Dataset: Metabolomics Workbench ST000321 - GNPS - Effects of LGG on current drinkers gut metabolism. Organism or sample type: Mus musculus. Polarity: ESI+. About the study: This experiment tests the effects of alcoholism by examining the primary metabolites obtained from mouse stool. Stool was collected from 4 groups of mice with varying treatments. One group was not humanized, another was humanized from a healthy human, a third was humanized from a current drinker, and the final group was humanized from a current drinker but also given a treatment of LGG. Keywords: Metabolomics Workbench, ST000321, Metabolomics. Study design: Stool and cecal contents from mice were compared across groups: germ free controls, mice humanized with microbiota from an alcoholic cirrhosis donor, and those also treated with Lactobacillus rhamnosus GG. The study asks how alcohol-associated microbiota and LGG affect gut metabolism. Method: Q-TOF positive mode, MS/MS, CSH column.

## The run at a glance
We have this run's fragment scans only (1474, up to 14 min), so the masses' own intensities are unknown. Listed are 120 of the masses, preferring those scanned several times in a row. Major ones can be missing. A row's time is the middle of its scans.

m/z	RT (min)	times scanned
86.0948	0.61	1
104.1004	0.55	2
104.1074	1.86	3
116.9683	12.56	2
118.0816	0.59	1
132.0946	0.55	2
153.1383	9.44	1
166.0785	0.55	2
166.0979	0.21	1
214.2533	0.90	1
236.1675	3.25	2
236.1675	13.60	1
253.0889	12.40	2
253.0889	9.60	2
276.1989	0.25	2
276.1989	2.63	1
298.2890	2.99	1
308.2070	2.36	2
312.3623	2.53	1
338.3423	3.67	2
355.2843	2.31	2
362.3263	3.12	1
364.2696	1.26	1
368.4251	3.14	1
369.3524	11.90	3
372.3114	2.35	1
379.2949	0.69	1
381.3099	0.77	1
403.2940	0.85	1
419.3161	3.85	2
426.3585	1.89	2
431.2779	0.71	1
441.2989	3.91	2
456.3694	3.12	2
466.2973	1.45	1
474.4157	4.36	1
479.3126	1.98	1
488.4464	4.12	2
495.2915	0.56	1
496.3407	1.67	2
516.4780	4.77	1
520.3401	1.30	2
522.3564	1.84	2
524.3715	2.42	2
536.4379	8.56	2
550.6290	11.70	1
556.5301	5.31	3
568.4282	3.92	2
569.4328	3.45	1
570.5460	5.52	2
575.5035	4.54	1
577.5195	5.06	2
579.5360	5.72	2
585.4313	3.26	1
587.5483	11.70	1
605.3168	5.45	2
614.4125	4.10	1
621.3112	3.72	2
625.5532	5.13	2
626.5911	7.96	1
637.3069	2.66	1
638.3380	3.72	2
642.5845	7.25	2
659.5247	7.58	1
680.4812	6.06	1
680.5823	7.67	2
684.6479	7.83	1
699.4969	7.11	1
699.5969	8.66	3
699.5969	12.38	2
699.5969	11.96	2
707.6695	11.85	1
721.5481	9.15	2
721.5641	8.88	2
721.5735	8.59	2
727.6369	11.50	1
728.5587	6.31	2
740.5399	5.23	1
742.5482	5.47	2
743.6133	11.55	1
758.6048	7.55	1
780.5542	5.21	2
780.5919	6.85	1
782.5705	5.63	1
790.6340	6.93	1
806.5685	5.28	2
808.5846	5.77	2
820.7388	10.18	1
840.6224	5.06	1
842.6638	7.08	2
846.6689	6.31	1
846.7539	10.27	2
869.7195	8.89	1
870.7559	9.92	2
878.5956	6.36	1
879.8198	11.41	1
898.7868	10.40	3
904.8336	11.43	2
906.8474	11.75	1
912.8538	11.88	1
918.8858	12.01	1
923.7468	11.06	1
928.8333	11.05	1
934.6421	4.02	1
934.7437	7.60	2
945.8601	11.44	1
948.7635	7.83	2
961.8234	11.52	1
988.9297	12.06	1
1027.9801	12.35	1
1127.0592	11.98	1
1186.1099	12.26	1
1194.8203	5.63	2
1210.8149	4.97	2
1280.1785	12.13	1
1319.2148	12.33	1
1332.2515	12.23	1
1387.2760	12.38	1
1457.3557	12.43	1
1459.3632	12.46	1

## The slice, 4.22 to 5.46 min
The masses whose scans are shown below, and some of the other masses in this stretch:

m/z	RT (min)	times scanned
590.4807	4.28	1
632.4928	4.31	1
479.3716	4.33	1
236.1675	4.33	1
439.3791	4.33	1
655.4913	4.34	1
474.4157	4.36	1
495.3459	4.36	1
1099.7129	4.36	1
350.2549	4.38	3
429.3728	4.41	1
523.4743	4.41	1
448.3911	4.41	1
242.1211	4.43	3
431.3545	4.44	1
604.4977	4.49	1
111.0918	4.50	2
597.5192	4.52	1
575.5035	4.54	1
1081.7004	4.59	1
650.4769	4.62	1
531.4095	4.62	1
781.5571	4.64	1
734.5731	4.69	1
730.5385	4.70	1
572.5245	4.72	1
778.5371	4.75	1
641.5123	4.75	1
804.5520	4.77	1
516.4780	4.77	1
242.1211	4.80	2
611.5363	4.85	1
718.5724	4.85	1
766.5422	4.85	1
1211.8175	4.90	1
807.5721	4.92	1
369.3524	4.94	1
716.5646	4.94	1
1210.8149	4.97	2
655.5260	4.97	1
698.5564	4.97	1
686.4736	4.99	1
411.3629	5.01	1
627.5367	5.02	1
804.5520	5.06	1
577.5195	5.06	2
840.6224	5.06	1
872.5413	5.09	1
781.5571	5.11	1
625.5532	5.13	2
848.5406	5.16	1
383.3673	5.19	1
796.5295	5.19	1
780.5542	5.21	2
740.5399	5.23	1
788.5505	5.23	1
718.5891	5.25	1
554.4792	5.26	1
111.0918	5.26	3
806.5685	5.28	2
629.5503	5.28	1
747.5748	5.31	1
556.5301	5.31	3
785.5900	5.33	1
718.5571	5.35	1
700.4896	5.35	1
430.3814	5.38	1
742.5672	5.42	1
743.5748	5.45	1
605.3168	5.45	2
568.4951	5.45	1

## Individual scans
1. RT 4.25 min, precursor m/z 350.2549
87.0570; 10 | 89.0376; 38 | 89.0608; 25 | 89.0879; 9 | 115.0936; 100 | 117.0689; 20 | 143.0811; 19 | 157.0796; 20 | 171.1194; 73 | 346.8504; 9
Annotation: Low-mass fragments fit 143.0811 C6H11N2O2+, 117.0689 C9H9+. No formula scored well. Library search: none.

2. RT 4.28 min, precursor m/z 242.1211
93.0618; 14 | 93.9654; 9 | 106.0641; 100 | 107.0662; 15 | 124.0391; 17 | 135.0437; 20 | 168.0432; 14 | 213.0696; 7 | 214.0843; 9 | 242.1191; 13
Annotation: Tentative composition C12H20NO2S+. Confidence 0.67.

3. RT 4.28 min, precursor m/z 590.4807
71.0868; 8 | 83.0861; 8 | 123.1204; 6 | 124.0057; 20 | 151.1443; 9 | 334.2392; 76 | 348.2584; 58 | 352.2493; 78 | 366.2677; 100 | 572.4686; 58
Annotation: Fragments: 572.4686 C33H66NO4S+, 366.2677 C18H40NO4S+, 352.2493 C17H38NO4S+, 334.2392 C17H36NO3S+. Likely formula C33H67NO5S ([M+H]+, ion C33H68NO5S+). Confidence 0.94. Likely class: Fatty Acyls.
Ranked candidates for C33H67NO5S [M+H]+: 2-(hexadecanoylamino)-3-hydroxyheptadecane-1-sulfonic acid, CCCCCCCCCCCCCCCC(=O)NC(CS(=O)(=O)O)C(O)CCCCCCCCCCCCCC, p=0.46 | CC(C)CCCCCCCCCCCCC(=O)NC(CS(=O)(=O)O)C(O)CCCCCCCCCCCC(C)C (in silico), p=0.04 | something else, p=0.50

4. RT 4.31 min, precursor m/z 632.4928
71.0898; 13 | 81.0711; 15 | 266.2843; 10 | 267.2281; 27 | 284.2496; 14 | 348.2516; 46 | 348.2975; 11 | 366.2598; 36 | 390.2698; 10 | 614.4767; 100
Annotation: Ion formula C35H70NO6S+; adduct and structure open.

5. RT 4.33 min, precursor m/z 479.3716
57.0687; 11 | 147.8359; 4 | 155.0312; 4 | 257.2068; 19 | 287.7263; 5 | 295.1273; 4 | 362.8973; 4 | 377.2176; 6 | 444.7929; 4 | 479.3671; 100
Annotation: Ion formula C27H52NaO5+; adduct and structure open. This ion alone may not settle the call.

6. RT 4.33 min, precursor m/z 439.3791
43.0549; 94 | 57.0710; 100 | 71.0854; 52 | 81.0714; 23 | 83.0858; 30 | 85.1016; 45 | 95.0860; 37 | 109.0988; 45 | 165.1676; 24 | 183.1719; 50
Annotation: Ion formula C27H51O4+; adduct and structure open. Possibly formed in the source. Confidence 0.90.

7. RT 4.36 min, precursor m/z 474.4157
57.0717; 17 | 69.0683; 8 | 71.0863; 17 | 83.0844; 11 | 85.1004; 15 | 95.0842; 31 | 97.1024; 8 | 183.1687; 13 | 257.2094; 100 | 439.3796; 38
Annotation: [M+NH4]+ of DG 12:0_12:0, C27H52O5 (rule-based lipid annotation).

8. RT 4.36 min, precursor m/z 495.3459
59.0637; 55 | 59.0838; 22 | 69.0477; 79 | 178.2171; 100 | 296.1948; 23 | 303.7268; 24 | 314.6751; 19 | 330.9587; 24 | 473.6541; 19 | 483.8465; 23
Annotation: Elutes with scan 7, and the two masses fit one molecule, C27H52O5, as [M+NH4]+ there and [M+K]+ here. That would make the ion C27H52KO5+.

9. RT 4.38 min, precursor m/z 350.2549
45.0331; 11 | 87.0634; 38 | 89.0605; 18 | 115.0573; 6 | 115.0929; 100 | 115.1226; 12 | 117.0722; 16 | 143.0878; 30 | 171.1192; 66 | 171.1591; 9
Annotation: Low-mass fragments fit 115.1226 C6H15N2+, 45.0331 C2H5O+. No formula scored well. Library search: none.

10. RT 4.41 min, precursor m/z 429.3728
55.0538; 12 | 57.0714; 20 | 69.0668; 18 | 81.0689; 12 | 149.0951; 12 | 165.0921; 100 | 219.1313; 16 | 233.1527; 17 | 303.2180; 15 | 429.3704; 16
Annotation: Fragments: 233.1527 C15H21O2+, 81.0689 C6H9+, 55.0538 C4H7+. Tentative composition C29H49O2+.

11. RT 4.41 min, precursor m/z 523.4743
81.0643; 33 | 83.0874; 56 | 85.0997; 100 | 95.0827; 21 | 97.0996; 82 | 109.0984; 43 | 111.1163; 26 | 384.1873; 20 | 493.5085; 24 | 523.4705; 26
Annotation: Low-mass fragments fit 111.1163 C8H15+. No formula scored well. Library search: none.

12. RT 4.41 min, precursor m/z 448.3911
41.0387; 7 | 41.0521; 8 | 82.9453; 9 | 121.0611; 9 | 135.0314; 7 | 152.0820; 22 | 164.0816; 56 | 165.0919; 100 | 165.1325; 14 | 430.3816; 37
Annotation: Low-mass fragments fit 41.0387 C3H5+. No formula scored well. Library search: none.

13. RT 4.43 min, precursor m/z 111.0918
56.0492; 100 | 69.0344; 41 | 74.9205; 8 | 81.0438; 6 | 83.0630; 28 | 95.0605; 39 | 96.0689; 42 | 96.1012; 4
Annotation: Ion formula C6H11N2+; adduct and structure open. This scan alone may not settle the call. Confidence 0.98.

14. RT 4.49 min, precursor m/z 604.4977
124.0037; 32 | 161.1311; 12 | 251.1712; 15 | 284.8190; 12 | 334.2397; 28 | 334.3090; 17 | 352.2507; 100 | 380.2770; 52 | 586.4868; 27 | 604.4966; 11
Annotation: Ion formula C34H70NO5S+; adduct and structure open. Confidence 0.92.

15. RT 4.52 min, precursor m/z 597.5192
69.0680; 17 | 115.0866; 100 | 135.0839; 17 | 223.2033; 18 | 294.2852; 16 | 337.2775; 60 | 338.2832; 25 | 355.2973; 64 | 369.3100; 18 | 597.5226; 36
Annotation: Peaks explained: 369.3100 C21H41N2O3+, 115.0866 C5H11N2O+. [M+H]+ of C35H68N2O5; probably CCCCCCCCCCCCCCC(=O)OC(CCCCCCC)CCCCCCC(=O)NC(CCCN)C(=O)O or a near isomer.

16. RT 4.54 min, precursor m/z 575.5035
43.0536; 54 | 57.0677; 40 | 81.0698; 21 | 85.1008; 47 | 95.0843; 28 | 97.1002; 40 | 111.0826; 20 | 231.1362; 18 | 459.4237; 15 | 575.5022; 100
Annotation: Fragments: 97.1002 C7H13+, 95.0843 C7H11+, 85.1008 C6H13+, 81.0698 C6H9+, 43.0536 C3H7+. Tentative composition C37H67O4+.

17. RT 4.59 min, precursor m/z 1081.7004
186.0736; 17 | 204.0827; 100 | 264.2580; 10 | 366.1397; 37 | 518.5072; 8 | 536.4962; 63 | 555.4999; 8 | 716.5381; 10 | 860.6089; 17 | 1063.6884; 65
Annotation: Precursor loses H2O to 1063.6884. Peaks explained: 1063.6884 C54H99N2O18+, 860.6089 C46H86NO13+, 366.1397 C14H24NO10+. Tentative composition C54H101N2O19+.

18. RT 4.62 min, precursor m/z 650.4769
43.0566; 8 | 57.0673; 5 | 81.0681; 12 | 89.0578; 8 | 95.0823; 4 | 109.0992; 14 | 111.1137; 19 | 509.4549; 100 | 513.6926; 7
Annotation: PE 29:0, C34H68NO8P, [M+H]+; phosphatidylethanolamine by its class-specific fragments.

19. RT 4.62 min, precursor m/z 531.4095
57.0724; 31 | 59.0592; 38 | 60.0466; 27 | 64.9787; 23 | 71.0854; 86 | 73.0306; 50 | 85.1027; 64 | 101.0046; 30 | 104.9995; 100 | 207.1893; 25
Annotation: Likely formula C30H58O5S ([M+H]+, ion C30H59O5S+). Some main peaks are unassigned, so the spectrum may be mixed.

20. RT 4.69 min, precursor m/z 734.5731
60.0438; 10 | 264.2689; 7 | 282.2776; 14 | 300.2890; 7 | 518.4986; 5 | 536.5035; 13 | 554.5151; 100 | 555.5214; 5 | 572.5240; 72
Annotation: Low-mass fragments fit 60.0438 C2H6NO+. Candidate ion formulas, none certain: C47H76NO5+ 0.47. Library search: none.

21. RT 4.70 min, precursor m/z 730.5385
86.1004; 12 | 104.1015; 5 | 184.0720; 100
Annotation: phosphatidylcholine; PC 32:2; C40H76NO8P; [M+H]+.

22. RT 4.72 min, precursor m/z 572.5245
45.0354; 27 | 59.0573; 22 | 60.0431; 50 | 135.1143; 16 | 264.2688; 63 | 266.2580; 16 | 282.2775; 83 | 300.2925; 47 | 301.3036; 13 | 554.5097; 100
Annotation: Tentative composition C34H70NO5+.

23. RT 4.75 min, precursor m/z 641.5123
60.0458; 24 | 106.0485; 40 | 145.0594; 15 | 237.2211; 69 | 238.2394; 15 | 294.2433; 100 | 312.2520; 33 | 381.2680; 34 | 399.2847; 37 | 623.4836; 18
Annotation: Likely formula C36H68N2O7 ([M+H]+, ion C36H69N2O7+). Confidence 0.83. Likely class: Carboxylic acids and derivatives. This scan alone may not settle the call.
Ranked candidates for C36H68N2O7 [M+H]+: CC(C)CCCCCCCCCCCC(=O)OC(CCCCCCCCCCC(C)C)CC(=O)NCC(=O)NC(CO)C(=O)O, p=0.08 | Topostin D (D640), CCCCCCCCCCCCCC(CC(=O)NCC(=O)NC(CO)C(=O)O)OC(=O)CCCCCCCCCCCC(C)C, p=0.07 | NAGlySer 15:0/16:0, CCCCCCCCCCCCCCC(=O)OC(CCCCCCCC)CCCCCCC(=O)NCC(=O)NC(CO)C(=O)O, p=0.04 | something else, p=0.81

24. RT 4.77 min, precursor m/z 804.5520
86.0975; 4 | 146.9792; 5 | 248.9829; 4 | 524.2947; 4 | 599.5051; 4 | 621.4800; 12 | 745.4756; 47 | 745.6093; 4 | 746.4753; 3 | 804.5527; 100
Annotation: Precursor loses C3H9N to 745.4756. Probably PC 36:4, C44H80NO8P, as [M+Na]+. Confidence 0.74.

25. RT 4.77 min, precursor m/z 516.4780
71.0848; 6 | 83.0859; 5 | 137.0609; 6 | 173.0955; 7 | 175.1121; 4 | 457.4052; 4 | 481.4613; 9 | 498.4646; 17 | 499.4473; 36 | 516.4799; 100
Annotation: Precursor loses H2O to 498.4646. Low-mass fragments fit 83.0859 C6H11+, 71.0848 C5H11+. No formula scored well. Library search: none.

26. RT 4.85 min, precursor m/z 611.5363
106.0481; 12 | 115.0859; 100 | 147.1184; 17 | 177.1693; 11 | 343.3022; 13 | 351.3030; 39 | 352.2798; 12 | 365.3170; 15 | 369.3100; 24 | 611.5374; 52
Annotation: [M+H]+ of C36H70N2O5; a weak lead is CCCCCCCCCCCCCC(=O)OC(CCCCCCCC)CCCCCCCC(=O)NC(CCCN)C(=O)O or something close to it. Confidence 0.52. Likely class: Carboxylic acids and derivatives.
Ranked candidates for C36H70N2O5 [M+H]+: CCCCCCCCCCCCCC(=O)OC(CCCCCCCC)CCCCCCCC(=O)NC(CCCN)C(=O)O, p=0.22 | NAOrn 15:0/16:0, CCCCCCCCCCCCCCC(=O)OC(CCCCCCCC)CCCCCCC(=O)NC(CCCN)C(=O)O, p=0.17 | 5-amino-2-(9-decanoyloxyhenicosanoylamino)pentanoic acid, CCCCCCCCCCCCC(CCCCCCCC(=O)NC(CCCN)C(=O)O)OC(=O)CCCCCCCCC, p=0.07 | 5-amino-2-(9-undecanoyloxyicosanoylamino)pentanoic acid, CCCCCCCCCCCC(CCCCCCCC(=O)NC(CCCN)C(=O)O)OC(=O)CCCCCCCCCC, p=0.05 | 5-amino-2-(7-icosanoyloxyundecanoylamino)pentanoic acid, CCCCCCCCCCCCCCCCCCCC(=O)OC(CCCC)CCCCCC(=O)NC(CCCN)C(=O)O, p=0.04 | something else, p=0.45

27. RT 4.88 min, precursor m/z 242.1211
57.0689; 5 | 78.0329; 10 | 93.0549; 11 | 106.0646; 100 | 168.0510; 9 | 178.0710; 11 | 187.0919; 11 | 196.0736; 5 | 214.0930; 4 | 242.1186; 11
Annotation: Tentative composition C12H20NO2S+. Confidence 0.72. Likely class: Benzene and substituted derivatives. This scan alone may not settle the call.

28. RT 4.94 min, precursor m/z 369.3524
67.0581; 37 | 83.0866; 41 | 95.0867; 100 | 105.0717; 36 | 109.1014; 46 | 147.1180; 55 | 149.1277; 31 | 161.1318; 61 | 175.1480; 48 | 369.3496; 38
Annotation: Ion formula C27H45+; adduct and structure open.

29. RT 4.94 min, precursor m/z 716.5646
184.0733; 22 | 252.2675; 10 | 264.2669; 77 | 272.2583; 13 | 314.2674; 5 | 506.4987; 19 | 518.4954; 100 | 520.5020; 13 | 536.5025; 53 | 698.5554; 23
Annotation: Assigned product ions: 698.5554 C40H76NO8+, 536.5025 C34H66NO3+, 314.2674 C18H36NO3+, 272.2583 C16H34NO2+, 264.2669 C18H34N+, 252.2675 C17H34N+. A weak lead: HexCer 34:1;O3, C40H77NO9, [M+H]+. Confidence 0.57.

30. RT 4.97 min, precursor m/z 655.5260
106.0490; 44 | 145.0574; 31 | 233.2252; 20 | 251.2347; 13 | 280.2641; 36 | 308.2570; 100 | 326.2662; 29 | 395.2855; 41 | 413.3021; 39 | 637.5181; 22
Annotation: Assigned product ions: 413.3021 C22H41N2O5+, 308.2570 C19H34NO2+, 106.0490 C3H8NO3+. Likely formula C37H70N2O7 ([M+H]+, ion C37H71N2O7+). Confidence 0.96.
Ranked candidates for C37H70N2O7 [M+H]+: CC(C)CCCCCCCCCCCC(=O)OC(CCCCCCCCCCCC(C)C)CC(=O)NCC(=O)NC(CO)C(=O)O, p=0.45 | NAGlySer 15:0/17:0, CCCCCCCCCCCCCCC(=O)OC(CCCCCCCC)CCCCCCCC(=O)NCC(=O)NC(CO)C(=O)O, p=0.07 | something else, p=0.48

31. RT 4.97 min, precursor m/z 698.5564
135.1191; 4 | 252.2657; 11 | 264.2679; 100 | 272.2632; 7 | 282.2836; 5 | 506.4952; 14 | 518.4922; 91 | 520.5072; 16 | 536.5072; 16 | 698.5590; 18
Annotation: Comes out with scan 29, and the two masses fit one molecule, C40H77NO9, as [M+H]+ there and [M+H-H2O]+ here. From this scan alone: hexosylceramide; HexCer 18:1;O2/16:1; C40H75NO8; [M+H]+. Double-bond positions are not determined.

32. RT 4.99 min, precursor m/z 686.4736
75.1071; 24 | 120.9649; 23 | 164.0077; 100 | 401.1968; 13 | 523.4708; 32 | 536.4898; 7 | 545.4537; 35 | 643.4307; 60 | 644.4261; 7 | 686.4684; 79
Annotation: Likely formula C35H70NO8P ([M+Na]+, ion C35H70NNaO8P+). Confidence 0.94.

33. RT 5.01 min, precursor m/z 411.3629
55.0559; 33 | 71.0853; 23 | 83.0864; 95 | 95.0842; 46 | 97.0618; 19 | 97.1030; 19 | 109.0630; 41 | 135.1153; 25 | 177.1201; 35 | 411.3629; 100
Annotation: Ion formula C29H47O+; adduct and structure open. This scan alone may not settle the call.

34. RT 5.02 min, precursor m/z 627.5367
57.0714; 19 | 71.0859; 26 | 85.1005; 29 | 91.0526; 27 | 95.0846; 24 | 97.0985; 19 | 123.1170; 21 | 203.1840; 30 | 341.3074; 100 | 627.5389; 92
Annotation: Low-mass fragments fit 123.1170 C9H15+, 95.0846 C7H11+, 85.1005 C6H13+, 71.0859 C5H11+. No formula scored well. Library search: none.

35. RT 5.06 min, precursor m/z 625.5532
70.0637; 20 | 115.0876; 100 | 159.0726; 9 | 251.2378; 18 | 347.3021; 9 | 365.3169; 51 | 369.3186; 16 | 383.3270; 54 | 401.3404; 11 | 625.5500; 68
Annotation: Ion formula C37H73N2O5+; adduct and structure open. This scan alone may not settle the call.

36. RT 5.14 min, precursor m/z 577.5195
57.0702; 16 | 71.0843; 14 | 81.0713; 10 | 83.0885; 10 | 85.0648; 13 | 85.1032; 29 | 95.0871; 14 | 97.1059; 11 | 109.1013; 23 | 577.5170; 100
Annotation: Ion formula C37H69O4+; adduct and structure open.

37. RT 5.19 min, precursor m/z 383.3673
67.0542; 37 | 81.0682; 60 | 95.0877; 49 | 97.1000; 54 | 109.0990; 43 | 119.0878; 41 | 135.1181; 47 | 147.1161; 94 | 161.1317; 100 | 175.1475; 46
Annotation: Ion formula C28H47+; adduct and structure open. This scan alone may not settle the call.

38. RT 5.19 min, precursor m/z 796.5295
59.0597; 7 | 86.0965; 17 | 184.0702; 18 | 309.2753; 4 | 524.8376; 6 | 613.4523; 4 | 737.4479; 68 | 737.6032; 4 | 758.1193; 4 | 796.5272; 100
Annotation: Low-mass fragments fit 86.0965 C5H12N+, 59.0597 C2H7N2+. No formula scored well. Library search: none.

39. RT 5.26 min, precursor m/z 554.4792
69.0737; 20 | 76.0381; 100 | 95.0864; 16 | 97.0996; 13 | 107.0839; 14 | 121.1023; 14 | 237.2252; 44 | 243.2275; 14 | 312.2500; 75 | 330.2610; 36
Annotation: No formula scored well. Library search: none.

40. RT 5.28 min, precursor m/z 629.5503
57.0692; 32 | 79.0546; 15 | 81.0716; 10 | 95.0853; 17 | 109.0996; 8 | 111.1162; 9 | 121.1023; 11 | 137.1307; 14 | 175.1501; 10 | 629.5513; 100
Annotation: Tentative composition C41H73O4+.

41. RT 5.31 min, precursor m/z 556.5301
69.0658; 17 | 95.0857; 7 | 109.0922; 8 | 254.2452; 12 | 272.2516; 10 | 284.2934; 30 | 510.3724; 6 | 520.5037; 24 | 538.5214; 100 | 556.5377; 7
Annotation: Ion formula C34H70NO4+; adduct and structure open.

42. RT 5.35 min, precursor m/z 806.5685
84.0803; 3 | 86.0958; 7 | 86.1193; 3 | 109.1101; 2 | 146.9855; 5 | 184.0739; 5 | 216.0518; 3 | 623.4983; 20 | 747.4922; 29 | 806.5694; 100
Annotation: Precursor loses C3H9N to 747.4922. Probably PC 36:3, C44H82NO8P, as [M+Na]+. Confidence 0.80.

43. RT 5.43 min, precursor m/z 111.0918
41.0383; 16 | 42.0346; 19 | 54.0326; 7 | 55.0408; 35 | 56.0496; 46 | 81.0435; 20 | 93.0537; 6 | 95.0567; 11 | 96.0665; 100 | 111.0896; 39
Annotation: Ion formula C6H11N2+; adduct and structure open. This scan alone may not settle the call.

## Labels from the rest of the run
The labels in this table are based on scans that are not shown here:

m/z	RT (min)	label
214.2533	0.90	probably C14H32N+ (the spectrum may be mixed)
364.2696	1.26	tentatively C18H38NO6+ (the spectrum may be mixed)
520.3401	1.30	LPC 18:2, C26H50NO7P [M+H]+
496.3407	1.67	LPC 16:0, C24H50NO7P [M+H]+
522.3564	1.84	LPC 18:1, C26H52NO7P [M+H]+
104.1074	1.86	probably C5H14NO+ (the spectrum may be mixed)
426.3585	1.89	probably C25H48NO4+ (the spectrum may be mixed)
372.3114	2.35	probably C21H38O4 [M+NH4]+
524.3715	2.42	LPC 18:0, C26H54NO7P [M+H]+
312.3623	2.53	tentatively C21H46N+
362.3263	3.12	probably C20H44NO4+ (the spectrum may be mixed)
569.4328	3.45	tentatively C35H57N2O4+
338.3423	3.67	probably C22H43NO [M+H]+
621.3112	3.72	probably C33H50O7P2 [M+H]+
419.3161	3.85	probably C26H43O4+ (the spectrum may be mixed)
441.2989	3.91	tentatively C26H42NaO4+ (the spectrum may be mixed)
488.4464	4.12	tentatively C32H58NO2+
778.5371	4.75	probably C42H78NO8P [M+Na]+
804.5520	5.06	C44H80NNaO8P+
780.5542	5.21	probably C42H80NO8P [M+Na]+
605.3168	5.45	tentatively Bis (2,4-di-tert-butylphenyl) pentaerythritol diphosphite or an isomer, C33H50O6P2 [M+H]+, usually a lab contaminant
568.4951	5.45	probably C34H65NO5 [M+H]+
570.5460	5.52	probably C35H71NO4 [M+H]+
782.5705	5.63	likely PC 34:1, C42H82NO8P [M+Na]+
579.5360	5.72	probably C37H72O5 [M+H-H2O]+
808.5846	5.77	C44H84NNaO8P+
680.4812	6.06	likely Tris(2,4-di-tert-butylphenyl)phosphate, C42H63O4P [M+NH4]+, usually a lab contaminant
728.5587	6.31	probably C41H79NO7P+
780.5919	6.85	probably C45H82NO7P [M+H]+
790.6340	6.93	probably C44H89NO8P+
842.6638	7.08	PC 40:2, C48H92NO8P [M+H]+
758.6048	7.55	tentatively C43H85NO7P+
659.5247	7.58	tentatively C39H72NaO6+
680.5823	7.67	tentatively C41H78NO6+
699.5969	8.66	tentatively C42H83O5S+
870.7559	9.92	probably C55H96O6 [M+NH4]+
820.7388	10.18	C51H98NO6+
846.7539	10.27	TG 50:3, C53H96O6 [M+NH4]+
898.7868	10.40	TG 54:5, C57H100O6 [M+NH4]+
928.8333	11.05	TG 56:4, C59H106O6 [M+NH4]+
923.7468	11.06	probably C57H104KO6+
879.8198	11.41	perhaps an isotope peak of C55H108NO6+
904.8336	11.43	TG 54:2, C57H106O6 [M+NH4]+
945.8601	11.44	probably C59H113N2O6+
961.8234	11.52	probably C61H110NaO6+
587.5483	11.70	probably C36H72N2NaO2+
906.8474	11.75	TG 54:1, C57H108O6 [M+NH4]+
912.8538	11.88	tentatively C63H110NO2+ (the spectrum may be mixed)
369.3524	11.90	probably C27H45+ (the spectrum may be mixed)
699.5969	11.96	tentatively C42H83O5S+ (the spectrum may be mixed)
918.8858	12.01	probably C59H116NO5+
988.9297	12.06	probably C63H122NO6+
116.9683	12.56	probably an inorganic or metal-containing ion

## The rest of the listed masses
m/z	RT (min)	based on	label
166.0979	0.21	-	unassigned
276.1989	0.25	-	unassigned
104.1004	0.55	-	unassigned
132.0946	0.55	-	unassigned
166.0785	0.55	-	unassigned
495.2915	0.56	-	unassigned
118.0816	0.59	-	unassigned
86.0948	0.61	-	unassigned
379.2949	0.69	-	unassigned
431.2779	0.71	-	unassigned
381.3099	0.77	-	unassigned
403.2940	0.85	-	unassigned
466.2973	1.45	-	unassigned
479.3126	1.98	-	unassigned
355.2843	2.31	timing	probably [M+H]+ of the molecule that gives 372.3114 (C21H38O4)
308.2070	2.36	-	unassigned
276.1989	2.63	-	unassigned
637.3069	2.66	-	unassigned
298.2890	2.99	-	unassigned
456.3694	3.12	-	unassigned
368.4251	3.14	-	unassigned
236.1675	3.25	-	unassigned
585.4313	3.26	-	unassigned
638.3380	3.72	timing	probably [M+NH4]+ of the molecule that gives 621.3112 (C33H50O7P2)
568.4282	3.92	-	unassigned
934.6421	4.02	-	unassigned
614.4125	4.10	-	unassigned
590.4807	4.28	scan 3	probably C33H67NO5S [M+H]+
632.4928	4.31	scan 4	probably C35H70NO6S+
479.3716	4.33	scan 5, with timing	probably [M+Na]+ of the molecule that gives 474.4157 (DG 12:0_12:0)
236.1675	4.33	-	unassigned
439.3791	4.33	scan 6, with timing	probably [M+H-H2O]+ of the molecule that gives 474.4157 (DG 12:0_12:0)
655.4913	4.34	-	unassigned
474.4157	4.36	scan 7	DG 12:0_12:0, C27H52O5 [M+NH4]+
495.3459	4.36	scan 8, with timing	probably [M+K]+ of the molecule that gives 474.4157 (DG 12:0_12:0)
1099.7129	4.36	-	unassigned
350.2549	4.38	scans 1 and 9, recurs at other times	unassigned (perhaps background, or a peak's tail)
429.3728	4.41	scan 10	tentatively C29H49O2+
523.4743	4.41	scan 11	unassigned
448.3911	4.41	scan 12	unassigned
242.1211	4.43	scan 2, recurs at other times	tentatively C12H20NO2S+ (perhaps background, or a peak's tail)
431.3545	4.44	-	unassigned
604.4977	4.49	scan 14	C34H70NO5S+
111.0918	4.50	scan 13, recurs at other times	probably C6H11N2+ (perhaps background, or a peak's tail)
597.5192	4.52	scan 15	likely CCCCCCCCCCCCCCC(=O)OC(CCCCCCC)CCCCCCC(=O)NC(CCCN)C(=O)O or an isomer, C35H68N2O5 [M+H]+
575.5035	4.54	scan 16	tentatively C37H67O4+
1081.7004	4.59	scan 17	tentatively C54H101N2O19+
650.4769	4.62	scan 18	PE 29:0, C34H68NO8P [M+H]+
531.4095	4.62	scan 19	probably C30H58O5S [M+H]+ (the spectrum may be mixed)
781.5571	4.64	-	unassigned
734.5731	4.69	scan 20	unassigned
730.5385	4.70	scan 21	PC 32:2, C40H76NO8P [M+H]+
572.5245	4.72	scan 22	tentatively C34H70NO5+
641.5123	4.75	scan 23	probably C36H68N2O7 [M+H]+
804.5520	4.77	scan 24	likely PC 36:4, C44H80NO8P [M+Na]+
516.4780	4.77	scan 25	unassigned
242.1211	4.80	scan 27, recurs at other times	tentatively C12H20NO2S+ (perhaps background, or a peak's tail)
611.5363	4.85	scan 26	tentatively CCCCCCCCCCCCCC(=O)OC(CCCCCCCC)CCCCCCCC(=O)NC(CCCN)C(=O)O or an isomer, C36H70N2O5 [M+H]+
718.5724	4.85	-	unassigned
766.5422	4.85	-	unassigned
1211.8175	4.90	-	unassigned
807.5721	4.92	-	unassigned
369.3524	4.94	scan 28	probably C27H45+
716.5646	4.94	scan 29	tentatively HexCer 34:1;O3, C40H77NO9 [M+H]+
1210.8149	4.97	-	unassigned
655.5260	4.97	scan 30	probably C37H70N2O7 [M+H]+
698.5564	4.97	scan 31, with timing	HexCer 18:1;O2/16:1, C40H75NO8 [M+H]+, though it may just be [M+H-H2O]+ of the molecule that gives 716.5646 (tentatively HexCer 34:1;O3)
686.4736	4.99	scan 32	probably C35H70NO8P [M+Na]+
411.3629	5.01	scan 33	probably C29H47O+
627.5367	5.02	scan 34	unassigned
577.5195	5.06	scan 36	probably C37H69O4+
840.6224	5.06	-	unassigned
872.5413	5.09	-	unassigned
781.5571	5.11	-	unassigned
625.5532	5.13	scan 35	probably C37H73N2O5+
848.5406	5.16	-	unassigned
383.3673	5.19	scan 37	probably C28H47+
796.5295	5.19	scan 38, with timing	probably [M+K]+ of the molecule that gives 780.5542 (C42H80NO8P)
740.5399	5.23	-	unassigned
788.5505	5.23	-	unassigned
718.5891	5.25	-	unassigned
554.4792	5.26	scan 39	unassigned
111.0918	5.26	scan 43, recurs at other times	probably C6H11N2+ (perhaps background, or a peak's tail)
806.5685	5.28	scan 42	likely PC 36:3, C44H82NO8P [M+Na]+
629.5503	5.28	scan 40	tentatively C41H73O4+
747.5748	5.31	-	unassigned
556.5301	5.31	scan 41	probably C34H70NO4+
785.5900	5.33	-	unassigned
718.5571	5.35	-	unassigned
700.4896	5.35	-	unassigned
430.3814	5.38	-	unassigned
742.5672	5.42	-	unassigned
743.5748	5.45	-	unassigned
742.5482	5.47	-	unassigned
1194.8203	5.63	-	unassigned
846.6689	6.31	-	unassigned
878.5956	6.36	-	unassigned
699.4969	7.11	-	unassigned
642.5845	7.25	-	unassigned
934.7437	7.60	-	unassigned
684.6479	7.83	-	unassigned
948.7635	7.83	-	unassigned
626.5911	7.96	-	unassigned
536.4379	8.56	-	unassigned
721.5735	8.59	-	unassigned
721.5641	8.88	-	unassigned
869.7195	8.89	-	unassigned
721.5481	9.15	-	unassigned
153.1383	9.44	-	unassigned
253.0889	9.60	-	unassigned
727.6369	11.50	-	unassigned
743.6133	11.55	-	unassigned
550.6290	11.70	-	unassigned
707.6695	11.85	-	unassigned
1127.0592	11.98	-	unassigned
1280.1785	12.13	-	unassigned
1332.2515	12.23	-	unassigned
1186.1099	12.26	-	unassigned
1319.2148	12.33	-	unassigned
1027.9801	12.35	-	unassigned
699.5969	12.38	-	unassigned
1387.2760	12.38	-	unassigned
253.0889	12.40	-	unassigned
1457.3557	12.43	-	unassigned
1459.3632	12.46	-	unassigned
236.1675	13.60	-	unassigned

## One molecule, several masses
- At 2.35 min, 2 masses probably come from one molecule, C21H38O4: 372.3114 [M+NH4]+ and 355.2843 [M+H]+.
- At 3.72 min, 2 masses probably come from one molecule, C33H50O7P2: 621.3112 [M+H]+ and 638.3380 [M+NH4]+.
- At 4.36 min, 4 masses probably come from one molecule, DG 12:0_12:0 (C27H52O5): 474.4157 [M+NH4]+, 479.3716 [M+Na]+, 495.3459 [M+K]+ and 439.3791 [M+H-H2O]+.
- At 5.21 min, 2 masses probably come from one molecule, C42H80NO8P: 780.5542 [M+Na]+ and 796.5295 [M+K]+.